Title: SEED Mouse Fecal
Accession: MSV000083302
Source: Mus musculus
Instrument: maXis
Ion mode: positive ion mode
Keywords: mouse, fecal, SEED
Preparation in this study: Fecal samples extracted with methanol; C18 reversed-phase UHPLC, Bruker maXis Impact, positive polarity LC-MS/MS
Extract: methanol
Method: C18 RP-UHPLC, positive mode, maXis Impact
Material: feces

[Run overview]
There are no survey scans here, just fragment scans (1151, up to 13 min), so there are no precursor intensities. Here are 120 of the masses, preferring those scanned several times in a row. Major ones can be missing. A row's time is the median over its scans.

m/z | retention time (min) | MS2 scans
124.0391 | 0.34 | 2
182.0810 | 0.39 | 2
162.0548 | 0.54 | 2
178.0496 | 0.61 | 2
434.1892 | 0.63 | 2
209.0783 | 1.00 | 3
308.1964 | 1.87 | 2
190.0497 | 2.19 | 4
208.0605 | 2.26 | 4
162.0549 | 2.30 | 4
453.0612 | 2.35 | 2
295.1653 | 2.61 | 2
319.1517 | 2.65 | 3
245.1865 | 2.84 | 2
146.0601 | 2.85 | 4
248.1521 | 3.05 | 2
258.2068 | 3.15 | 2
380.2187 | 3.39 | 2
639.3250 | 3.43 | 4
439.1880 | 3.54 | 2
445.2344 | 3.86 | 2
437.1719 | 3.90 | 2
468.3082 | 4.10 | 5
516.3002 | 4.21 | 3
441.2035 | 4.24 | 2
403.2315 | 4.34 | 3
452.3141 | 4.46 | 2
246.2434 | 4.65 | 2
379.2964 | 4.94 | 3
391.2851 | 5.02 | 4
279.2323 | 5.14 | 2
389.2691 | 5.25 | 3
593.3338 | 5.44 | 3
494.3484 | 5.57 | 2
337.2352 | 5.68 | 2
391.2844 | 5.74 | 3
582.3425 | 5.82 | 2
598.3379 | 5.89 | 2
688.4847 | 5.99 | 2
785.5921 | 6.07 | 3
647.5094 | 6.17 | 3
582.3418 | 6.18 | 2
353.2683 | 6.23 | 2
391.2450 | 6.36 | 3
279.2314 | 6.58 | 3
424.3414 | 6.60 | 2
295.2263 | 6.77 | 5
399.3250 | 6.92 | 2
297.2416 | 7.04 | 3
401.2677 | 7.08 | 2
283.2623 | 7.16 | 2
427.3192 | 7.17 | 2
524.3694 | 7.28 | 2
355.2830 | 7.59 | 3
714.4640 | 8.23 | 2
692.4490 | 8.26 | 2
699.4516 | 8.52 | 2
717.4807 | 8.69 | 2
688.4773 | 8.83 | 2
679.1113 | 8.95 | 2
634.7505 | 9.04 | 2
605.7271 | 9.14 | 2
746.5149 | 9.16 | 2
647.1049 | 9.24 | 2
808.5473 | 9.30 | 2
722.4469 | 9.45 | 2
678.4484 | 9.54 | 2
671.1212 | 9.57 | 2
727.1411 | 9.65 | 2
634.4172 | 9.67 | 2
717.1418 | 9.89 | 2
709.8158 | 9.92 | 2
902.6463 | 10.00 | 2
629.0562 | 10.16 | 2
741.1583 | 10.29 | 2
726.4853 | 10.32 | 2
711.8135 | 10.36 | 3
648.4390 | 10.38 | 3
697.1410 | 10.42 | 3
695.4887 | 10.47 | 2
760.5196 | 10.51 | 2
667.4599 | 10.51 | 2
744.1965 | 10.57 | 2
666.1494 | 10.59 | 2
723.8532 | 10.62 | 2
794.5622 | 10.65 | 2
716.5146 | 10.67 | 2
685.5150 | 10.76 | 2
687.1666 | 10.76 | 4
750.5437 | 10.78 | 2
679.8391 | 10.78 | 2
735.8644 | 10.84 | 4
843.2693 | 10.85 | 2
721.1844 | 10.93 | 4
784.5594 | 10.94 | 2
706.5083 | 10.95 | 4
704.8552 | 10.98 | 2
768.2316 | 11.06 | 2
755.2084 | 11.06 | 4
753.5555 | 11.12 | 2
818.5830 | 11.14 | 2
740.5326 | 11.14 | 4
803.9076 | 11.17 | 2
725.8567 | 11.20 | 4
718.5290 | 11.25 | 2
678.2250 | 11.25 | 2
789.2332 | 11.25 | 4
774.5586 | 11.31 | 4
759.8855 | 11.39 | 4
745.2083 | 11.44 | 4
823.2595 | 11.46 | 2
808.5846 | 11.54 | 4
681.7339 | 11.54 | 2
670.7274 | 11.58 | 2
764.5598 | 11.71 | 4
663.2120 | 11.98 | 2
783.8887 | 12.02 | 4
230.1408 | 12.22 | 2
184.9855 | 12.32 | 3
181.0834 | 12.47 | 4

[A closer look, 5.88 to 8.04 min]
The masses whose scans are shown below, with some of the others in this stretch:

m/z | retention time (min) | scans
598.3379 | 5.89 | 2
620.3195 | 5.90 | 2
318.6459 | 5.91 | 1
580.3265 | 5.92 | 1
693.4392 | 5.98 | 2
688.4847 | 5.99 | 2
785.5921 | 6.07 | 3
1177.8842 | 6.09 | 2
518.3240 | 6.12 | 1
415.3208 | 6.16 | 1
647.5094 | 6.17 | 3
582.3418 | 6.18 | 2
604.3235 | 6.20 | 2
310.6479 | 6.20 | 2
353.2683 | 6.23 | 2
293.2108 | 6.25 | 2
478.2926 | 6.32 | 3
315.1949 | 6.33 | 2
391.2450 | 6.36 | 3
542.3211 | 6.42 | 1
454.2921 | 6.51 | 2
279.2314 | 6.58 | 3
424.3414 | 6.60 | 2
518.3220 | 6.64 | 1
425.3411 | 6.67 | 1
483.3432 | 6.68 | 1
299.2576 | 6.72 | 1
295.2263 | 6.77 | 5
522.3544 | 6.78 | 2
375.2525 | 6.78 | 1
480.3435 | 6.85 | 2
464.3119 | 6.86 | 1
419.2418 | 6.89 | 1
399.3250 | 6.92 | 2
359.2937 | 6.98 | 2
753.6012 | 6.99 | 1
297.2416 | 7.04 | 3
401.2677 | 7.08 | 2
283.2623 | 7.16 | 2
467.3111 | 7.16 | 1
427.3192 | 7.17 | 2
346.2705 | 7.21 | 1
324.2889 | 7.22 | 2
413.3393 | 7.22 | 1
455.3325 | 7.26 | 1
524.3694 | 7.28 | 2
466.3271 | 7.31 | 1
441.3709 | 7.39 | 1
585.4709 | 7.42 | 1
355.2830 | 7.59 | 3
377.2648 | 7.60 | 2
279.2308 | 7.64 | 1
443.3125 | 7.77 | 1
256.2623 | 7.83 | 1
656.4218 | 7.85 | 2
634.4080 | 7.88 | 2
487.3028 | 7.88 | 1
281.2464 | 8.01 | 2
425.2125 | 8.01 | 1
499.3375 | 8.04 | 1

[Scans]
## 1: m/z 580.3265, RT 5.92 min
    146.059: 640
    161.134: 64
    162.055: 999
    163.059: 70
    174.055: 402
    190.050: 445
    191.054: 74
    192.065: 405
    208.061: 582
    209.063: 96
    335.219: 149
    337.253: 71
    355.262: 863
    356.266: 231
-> Ranked ion formulas (unconfirmed): C29H51NNaO7S+, score 0.10.

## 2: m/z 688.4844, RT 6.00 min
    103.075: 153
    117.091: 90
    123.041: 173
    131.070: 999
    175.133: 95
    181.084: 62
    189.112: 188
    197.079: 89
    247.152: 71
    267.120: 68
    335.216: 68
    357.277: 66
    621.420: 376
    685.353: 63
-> Best ion formula, uncertain: C33H70NO13+. Estimated probability 0.52.
Annotated peaks:
- 103.075: C5H11O2+
- 117.091: C6H13O2+
- 131.070: C6H11O3+
- 175.133: C9H19O3+
- 189.112: C9H17O4+
- 247.152: C12H23O5+
- 357.277: C24H37O2+
- 621.420: C32H61O11+

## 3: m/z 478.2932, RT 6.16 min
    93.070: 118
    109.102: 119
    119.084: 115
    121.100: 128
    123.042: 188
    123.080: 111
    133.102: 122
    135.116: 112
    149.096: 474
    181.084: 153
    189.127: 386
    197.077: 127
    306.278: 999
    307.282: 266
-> Best ion formula, uncertain: C23H45NO7P+. Estimated probability 0.56.
Annotated peaks:
- 93.070: C7H9+
- 109.102: C8H13+
- 119.084: C9H11+
- 121.100: C9H13+
- 123.080: C8H11O+
- 133.102: C10H13+
- 135.116: C10H15+
- 149.096: C10H13O+
- 189.127: C13H17O+
- 306.278: C20H36NO+ (C3H9O6P lost)
Candidates, with the chance of each:
- GP-NAE 18:2, CCCCCC=CCC=CCCCCCCCC(=O)NCCOP(=O)(O)OCC(O)CO as [M+H]+, p=0.34
- CCCCCC=CCC=CCC=CCCCCC(=O)OCC(O)COP(=O)(O)OCC as [M+NH4]+, p=0.04
- not listed, p=0.62

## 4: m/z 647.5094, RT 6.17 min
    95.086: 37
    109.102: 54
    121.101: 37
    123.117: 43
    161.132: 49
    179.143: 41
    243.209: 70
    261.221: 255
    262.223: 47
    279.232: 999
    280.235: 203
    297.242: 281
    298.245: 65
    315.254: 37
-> Best ion formula, uncertain: C36H71O9+. Estimated probability 0.57.
Annotated peaks:
- 109.102: C8H13+
- 123.117: C9H15+
- 161.132: C12H17+
- 179.143: C12H19O+
- 243.209: C18H27+
- 261.221: C18H29O+
- 279.232: C18H31O2+
- 297.242: C18H33O3+

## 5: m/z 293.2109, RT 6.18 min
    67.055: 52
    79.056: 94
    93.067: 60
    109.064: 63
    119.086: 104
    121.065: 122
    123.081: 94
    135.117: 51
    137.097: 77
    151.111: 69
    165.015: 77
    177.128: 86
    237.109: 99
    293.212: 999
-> Best ion formula, uncertain: C18H29O3+. Estimated probability 0.76.
Annotated peaks:
- 67.055: C5H7+
- 109.064: C7H9O+ (C11H20O2 lost)
- 119.086: C9H11+ (C9H18O3 lost)
- 121.065: C8H9O+ (C10H20O2 lost)
- 123.081: C8H11O+ (C10H18O2 lost)
- 135.117: C10H15+ (C8H14O3 lost)
- 151.111: C10H15O+ (C8H14O2 lost)
- 177.128: C12H17O+ (C6H12O2 lost)
- 293.212: C18H29O3+ (precursor)
Candidates for C18H28O3 [M+H]+, with the chance of each:
- CC1=C2CCCCC2(C)CC(OC(=O)CC(C)(C)C)C1=O, p=0.08
- CCCCCC(=O)OC1CC2(C)CCCCC2=C(C)C1=O, p=0.07
- CCC1=C2CCC3(C)C(OCOC)CCC3C2CCC1=O, p=0.05
- not listed, p=0.80

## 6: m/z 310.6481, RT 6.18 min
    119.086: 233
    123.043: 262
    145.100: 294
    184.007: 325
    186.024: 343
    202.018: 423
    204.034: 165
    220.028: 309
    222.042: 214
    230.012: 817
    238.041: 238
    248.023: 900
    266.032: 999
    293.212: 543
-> Unassigned.

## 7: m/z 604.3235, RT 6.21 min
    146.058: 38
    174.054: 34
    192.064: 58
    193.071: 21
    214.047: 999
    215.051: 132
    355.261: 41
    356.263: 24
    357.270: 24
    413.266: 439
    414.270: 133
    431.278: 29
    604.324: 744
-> Best ion formula, uncertain: C34H47NNaO7+. Estimated probability 0.64.
Annotated peaks:
- 214.047: C10H9NNaO3+
- 604.324: C34H47NNaO7+ (precursor)
Candidates for C34H47NO7 [M+Na]+, with the chance of each:
- CC(CCC(=O)O)C1CCC2C3C(O)CC4CC(OC(=O)CC5C(=O)Nc6ccccc65)CCC4(C)C3CC(O)C12C (in silico), p=0.23
- not listed, p=0.77

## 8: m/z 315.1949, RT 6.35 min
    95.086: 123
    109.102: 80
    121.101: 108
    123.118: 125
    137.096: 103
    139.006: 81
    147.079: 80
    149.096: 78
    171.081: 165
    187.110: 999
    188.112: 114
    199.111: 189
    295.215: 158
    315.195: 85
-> Likely formula C20H26O3 ([M+H]+, ion C20H27O3+). Estimated probability 0.82.
Annotated peaks:
- 95.086: C7H11+
- 109.102: C8H13+
- 121.101: C9H13+ (C11H14O3 lost)
- 123.118: C9H15+ (C11H12O3 lost)
- 137.096: C9H13O+ (C11H14O2 lost)
- 149.096: C10H13O+ (C10H14O2 lost)
- 171.081: C12H11O+ (C8H16O2 lost)
- 187.110: C13H15O+ (C7H12O2 lost)
- 199.111: C14H15O+ (C6H12O2 lost)
- 315.195: C20H27O3+ (precursor)
Candidates, with the chance of each:
- CC(C)c1ccc2c(c1)C(=O)CC1C(C)(C(=O)O)CCCC21C as [M+H]+, p=0.48
- CC(C)c1ccc2c(c1)C(=O)CC1C(C)(OC=O)CCCC21C as [M+H]+, p=0.12
- CC(C)c1ccc2c(c1)C(OO)CC1C(C)(C(=O)O)CCCC21C as [M+H-H2O]+, p=0.08
- C=CCOc1ccc2c(c1)C1(C)CCCC(C)(C(=O)O)C1CC2 as [M+H]+, p=0.06
- CC(C)c1c(O)ccc2c1C(O)CC1C(C)(C(=O)O)CCCC21C as [M+H-H2O]+, p=0.03
- not listed, p=0.23

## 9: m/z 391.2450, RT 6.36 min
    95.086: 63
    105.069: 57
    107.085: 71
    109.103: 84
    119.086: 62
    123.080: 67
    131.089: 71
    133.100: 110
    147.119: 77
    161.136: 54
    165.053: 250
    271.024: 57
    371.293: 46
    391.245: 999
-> Best ion formula, uncertain: C21H36NaO5+. Estimated probability 0.66.
Annotated peaks:
- 95.086: C7H11+
- 105.069: C8H9+
- 107.085: C8H11+
- 119.086: C9H11+
- 123.080: C8H11O+
- 391.245: C21H36NaO5+ (precursor)

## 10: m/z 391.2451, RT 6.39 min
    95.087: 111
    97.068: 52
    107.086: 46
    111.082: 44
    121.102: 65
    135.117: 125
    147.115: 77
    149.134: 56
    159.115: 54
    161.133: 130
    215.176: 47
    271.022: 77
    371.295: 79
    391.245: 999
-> Best ion formula, uncertain: C23H35O5+. This scan alone may not settle the call.

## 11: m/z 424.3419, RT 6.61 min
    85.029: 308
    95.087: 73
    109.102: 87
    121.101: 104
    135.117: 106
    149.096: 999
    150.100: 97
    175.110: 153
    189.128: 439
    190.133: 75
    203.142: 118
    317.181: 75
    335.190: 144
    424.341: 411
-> Likely the lipid CAR 18:2 (C25H46NO4, [M]+). This scan alone may not settle the call. Estimated probability 0.86.
Annotated peaks:
- 85.029: C4H5O2+
- 95.087: C7H11+
- 109.102: C8H13+
- 121.101: C9H13+
- 135.117: C10H15+
- 149.096: C10H13O+
- 175.110: C12H15O+
- 189.128: C13H17O+
- 203.142: C14H19O+
- 424.341: C25H46NO4+ (precursor)

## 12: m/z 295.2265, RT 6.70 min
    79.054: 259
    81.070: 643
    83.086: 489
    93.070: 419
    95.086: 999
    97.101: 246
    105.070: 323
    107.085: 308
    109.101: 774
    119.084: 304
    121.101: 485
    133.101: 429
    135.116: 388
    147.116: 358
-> Ion formula C18H31O3+; adduct and structure open. Estimated probability 0.95. Class: Fatty Acyls. This scan alone may not settle the call.
Annotated peaks:
- 79.054: C6H7+
- 81.070: C6H9+
- 83.086: C6H11+
- 93.070: C7H9+
- 95.086: C7H11+
- 97.101: C7H13+ (C11H18O3 lost)
- 105.070: C8H9+ (C10H22O3 lost)
- 107.085: C8H11+ (C10H20O3 lost)
- 109.101: C8H13+ (C10H18O3 lost)
- 119.084: C9H11+ (C9H20O3 lost)
- 121.101: C9H13+ (C9H18O3 lost)
- 133.101: C10H13+ (C8H18O3 lost)
- 135.116: C10H15+ (C8H16O3 lost)
- 147.116: C11H15+ (C7H16O3 lost)

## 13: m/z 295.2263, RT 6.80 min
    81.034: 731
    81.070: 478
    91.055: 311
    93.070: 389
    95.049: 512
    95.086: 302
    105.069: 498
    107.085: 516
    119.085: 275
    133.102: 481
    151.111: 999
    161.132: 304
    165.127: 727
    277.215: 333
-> Likely the lipid FA 18:3;O (C18H30O3, [M+H]+). Estimated probability 0.70.
Annotated peaks:
- 81.034: C5H5O+
- 81.070: C6H9+
- 91.055: C7H7+
- 93.070: C7H9+
- 95.049: C6H7O+
- 95.086: C7H11+
- 105.069: C8H9+ (C10H22O3 lost)
- 107.085: C8H11+ (C10H20O3 lost)
- 119.085: C9H11+ (C9H20O3 lost)
- 133.102: C10H13+ (C8H18O3 lost)
- 151.111: C10H15O+ (C8H16O2 lost)
- 161.132: C12H17+ (C6H14O3 lost)
- 165.127: C11H17O+ (C7H14O2 lost)
- 277.215: C18H29O2+ (H2O lost)

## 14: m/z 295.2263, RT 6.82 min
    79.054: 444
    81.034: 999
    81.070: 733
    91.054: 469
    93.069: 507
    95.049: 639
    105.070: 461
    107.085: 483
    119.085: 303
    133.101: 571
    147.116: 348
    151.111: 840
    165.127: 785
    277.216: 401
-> Likely the lipid FA 18:3;O (C18H30O3, [M+H]+). Estimated probability 0.70.
Annotated peaks:
- 79.054: C6H7+
- 81.034: C5H5O+
- 81.070: C6H9+
- 91.054: C7H7+
- 93.069: C7H9+
- 95.049: C6H7O+
- 105.070: C8H9+ (C10H22O3 lost)
- 107.085: C8H11+ (C10H20O3 lost)
- 119.085: C9H11+ (C9H20O3 lost)
- 133.101: C10H13+ (C8H18O3 lost)
- 147.116: C11H15+ (C7H16O3 lost)
- 151.111: C10H15O+ (C8H16O2 lost)
- 165.127: C11H17O+ (C7H14O2 lost)
- 277.216: C18H29O2+ (H2O lost)

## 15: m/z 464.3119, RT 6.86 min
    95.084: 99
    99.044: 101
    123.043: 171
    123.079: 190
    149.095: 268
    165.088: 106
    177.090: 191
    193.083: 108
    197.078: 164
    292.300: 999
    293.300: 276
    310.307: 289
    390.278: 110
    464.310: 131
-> Likely formula C23H46NO6P ([M+H]+, ion C23H47NO6P+). Estimated probability 0.71. Class: Glycerophospholipids.
Annotated peaks:
- 99.044: C5H7O2+
- 123.079: C8H11O+
- 149.095: C10H13O+
- 177.090: C11H13O2+
- 292.300: C20H38N+ (C3H9O6P lost)
- 390.278: C20H41NO4P+ (C3H6O2 lost)
- 464.310: C23H47NO6P+ (precursor)

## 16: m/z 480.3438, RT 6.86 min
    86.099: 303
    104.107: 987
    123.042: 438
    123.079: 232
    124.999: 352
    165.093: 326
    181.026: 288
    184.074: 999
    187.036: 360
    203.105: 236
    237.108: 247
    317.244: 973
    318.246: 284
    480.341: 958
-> Likely formula C24H50NO6P ([M+H]+, ion C24H51NO6P+).

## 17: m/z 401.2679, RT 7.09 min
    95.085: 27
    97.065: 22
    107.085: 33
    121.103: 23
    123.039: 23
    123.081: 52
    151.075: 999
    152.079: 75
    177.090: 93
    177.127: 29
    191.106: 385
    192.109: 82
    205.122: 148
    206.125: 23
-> Tentatively 11'-carboxy-gamma-tocotrienol, CC(=CCCC1(C)CCc2cc(O)c(C)c(C)c2O1)CCC=C(C)CCC(=O)O (C25H36O4, [M+H]+). Estimated probability 0.56. Class: Prenol lipids.
Annotated peaks:
- 123.081: C8H11O+
- 151.075: C9H11O2+
- 177.090: C11H13O2+
- 191.106: C12H15O2+
- 205.122: C13H17O2+ (C12H20O2 lost)
Candidates for C25H36O4 [M+H]+, with the chance of each:
- 11'-carboxy-gamma-tocotrienol, CC(=CCCC1(C)CCc2cc(O)c(C)c(C)c2O1)CCC=C(C)CCC(=O)O, p=0.56
- not listed, p=0.44

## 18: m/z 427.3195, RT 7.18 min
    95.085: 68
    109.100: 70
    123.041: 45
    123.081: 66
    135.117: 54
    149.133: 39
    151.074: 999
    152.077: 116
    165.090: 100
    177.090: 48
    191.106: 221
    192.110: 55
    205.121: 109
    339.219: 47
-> Best ion formula, uncertain: C28H43O3+. Estimated probability 0.82. Class: Prenol lipids.
Annotated peaks:
- 95.085: C7H11+
- 109.100: C8H13+
- 123.081: C8H11O+
- 135.117: C10H15+
- 151.074: C9H11O2+
- 165.090: C10H13O2+
- 177.090: C11H13O2+
- 191.106: C12H15O2+
- 205.121: C13H17O2+
Candidates for C28H42O3 [M+H]+, with the chance of each:
- 13'-Hydroxy-gamma-tocotrienol, CC(=CCCC(C)=CCCC(C)=CCCC1(C)CCc2cc(O)c(C)c(C)c2O1)CO, p=0.29
- not listed, p=0.71

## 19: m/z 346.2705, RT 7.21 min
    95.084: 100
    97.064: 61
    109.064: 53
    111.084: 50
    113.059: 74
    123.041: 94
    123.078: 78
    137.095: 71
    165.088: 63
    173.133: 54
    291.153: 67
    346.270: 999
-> Likely the lipid NAE 18:2 (C20H37NO2, [M+Na]+). This ion alone may not settle the call. Estimated probability 0.74.
Annotated peaks:
- 97.064: C6H9O+
- 109.064: C7H9O+
- 113.059: C6H9O2+
- 123.041: C5H8NaO2+
- 123.078: C6H12NaO+
- 137.095: C9H13O+
- 165.088: C8H14NaO2+ (C12H23N lost)
- 173.133: C13H17+
- 346.270: C20H37NNaO2+ (precursor)

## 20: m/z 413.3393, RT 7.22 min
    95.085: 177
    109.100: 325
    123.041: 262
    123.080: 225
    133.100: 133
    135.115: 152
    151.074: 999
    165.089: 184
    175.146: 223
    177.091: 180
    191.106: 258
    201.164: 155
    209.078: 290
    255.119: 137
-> Ion formula C28H45O2+; adduct and structure open. This scan alone may not settle the call. Estimated probability 0.96.
Annotated peaks:
- 95.085: C7H11+
- 123.080: C8H11O+
- 133.100: C10H13+
- 135.115: C10H15+
- 151.074: C9H11O2+
- 177.091: C11H13O2+
- 191.106: C12H15O2+
- 201.164: C15H21+

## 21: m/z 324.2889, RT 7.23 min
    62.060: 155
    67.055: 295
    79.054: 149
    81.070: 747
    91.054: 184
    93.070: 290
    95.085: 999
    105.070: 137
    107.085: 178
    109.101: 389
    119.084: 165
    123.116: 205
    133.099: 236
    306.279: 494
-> Elutes with scan 19, and together they fit one molecule, C20H37NO2, as [M+Na]+ there and [M+H]+ here. That would make the ion C20H38NO2+.
Annotated peaks:
- 62.060: C2H8NO+
- 67.055: C5H7+
- 79.054: C6H7+
- 81.070: C6H9+
- 91.054: C7H7+
- 93.070: C7H9+
- 95.085: C7H11+
- 105.070: C8H9+
- 107.085: C8H11+
- 109.101: C8H13+
- 123.116: C9H15+
- 306.279: C20H36NO+ (H2O lost)

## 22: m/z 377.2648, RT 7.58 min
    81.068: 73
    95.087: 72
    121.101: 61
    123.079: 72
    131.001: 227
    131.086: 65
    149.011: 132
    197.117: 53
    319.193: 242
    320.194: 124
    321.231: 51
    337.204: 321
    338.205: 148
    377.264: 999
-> Ion formula C21H38NaO4+; adduct and structure open. This ion alone may not settle the call.

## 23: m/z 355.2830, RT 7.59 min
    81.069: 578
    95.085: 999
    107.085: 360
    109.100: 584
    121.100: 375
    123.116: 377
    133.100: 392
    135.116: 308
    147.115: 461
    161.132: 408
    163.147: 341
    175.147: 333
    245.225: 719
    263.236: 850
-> Likely formula C21H38O4 ([M+H]+, ion C21H39O4+). Estimated probability 0.96.
Annotated peaks:
- 81.069: C6H9+
- 95.085: C7H11+
- 107.085: C8H11+
- 109.100: C8H13+
- 121.100: C9H13+
- 123.116: C9H15+
- 133.100: C10H13+
- 135.116: C10H15+
- 161.132: C12H17+
- 163.147: C12H19+ (C9H20O4 lost)
- 175.147: C13H19+
- 245.225: C18H29+
- 263.236: C18H31O+ (C3H8O3 lost)

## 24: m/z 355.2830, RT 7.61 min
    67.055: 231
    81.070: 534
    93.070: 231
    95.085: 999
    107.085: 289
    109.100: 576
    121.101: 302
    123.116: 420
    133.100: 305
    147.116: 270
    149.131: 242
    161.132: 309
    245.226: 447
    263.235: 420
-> Likely formula C21H38O4 ([M+H]+, ion C21H39O4+). Estimated probability 0.95.
Annotated peaks:
- 67.055: C5H7+
- 81.070: C6H9+
- 93.070: C7H9+
- 95.085: C7H11+
- 107.085: C8H11+
- 109.100: C8H13+
- 121.101: C9H13+
- 123.116: C9H15+
- 133.100: C10H13+
- 147.116: C11H15+
- 149.131: C11H17+
- 161.132: C12H17+
- 245.226: C18H29+
- 263.235: C18H31O+ (C3H8O3 lost)

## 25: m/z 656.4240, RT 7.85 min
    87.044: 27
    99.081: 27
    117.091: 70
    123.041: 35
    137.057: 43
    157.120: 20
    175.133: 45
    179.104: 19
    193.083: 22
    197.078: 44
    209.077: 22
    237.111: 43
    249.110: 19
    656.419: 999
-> Low-mass fragments fit 87.044 C4H7O2+.

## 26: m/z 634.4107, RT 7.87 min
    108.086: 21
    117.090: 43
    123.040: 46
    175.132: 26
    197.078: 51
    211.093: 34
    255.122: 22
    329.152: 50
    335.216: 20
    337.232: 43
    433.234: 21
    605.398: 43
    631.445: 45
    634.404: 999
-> Unassigned.

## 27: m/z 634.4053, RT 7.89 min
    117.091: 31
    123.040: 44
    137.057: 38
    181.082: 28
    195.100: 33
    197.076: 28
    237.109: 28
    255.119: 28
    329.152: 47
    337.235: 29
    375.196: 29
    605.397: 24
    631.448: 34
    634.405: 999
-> No confident match or formula.

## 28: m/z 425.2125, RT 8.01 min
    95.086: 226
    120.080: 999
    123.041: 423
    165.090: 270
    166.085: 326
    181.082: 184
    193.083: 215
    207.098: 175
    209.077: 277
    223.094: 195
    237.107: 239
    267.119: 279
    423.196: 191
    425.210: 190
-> Low-mass fragments fit 95.086 C7H11+.

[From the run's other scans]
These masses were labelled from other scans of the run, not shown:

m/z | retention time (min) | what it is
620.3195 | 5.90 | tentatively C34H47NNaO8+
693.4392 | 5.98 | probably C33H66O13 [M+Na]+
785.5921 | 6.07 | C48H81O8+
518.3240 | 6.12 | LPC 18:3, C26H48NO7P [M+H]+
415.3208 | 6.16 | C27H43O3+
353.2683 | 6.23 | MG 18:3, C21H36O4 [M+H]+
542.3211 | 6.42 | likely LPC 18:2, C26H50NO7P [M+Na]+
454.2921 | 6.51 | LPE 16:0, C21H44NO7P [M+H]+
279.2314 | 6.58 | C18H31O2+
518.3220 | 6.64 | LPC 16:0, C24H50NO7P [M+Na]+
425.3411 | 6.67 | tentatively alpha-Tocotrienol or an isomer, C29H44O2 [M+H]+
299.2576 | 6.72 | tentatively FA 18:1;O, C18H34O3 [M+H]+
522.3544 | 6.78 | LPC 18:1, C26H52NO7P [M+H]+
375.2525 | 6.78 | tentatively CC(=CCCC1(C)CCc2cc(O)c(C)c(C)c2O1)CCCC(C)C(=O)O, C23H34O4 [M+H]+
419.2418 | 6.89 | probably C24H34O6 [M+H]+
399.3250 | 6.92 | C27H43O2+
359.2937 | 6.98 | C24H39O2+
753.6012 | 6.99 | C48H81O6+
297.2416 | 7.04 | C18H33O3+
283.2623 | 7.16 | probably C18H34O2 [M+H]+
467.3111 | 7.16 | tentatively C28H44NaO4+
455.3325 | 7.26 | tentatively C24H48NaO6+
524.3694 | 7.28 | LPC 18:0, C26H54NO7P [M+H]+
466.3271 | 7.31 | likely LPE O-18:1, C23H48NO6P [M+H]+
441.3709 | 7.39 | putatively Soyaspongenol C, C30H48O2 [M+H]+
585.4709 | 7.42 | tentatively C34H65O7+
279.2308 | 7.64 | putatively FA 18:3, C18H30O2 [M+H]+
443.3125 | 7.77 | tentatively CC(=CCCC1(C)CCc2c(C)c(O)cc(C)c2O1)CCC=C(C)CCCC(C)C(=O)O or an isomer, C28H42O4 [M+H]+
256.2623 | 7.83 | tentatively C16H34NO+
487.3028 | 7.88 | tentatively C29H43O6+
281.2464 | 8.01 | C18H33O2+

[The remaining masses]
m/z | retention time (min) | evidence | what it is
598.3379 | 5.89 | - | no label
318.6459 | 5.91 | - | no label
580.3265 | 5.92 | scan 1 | no label
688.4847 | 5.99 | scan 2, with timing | probably [M+NH4]+ of the molecule that gives 693.4392 (C33H66O13)
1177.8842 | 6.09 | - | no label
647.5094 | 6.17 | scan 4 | tentatively C36H71O9+
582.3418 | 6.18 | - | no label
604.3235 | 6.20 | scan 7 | tentatively C34H47NNaO7+
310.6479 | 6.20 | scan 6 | no label
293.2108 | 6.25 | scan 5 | tentatively C18H29O3+
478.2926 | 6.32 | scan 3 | tentatively C23H45NO7P+
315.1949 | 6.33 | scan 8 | probably C20H26O3 [M+H]+
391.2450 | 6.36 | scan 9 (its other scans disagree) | tentatively C21H36NaO5+
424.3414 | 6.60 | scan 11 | likely CAR 18:2, C25H46NO4 [M]+
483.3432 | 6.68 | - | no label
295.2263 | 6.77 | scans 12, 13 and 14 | likely FA 18:3;O, C18H30O3 [M+H]+
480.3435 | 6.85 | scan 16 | probably C24H50NO6P [M+H]+
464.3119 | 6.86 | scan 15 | probably C23H46NO6P [M+H]+
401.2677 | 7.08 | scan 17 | tentatively 11'-carboxy-gamma-tocotrienol, C25H36O4 [M+H]+
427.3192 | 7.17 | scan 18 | tentatively C28H43O3+
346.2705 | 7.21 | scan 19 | likely NAE 18:2, C20H37NO2 [M+Na]+
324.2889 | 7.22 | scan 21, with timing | probably [M+H]+ of the molecule that gives 346.2705 (likely NAE 18:2)
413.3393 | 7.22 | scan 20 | probably C28H45O2+
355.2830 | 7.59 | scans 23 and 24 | probably C21H38O4 [M+H]+
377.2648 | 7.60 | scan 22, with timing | probably [M+Na]+ of the molecule that gives 355.2830 (C21H38O4)
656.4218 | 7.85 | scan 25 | no label
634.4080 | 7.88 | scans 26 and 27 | no label
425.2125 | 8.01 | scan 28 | no label
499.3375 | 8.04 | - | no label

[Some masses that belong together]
- At 5.98 min, 2 masses probably come from one molecule, C33H66O13: 693.4392 [M+Na]+ and 688.4847 [M+NH4]+.
- At 7.21 min, 2 masses probably come from one molecule, likely NAE 18:2 (C20H37NO2): 346.2705 [M+Na]+ and 324.2889 [M+H]+.
- At 7.59 min, 2 masses probably come from one molecule, C21H38O4: 355.2830 [M+H]+ and 377.2648 [M+Na]+.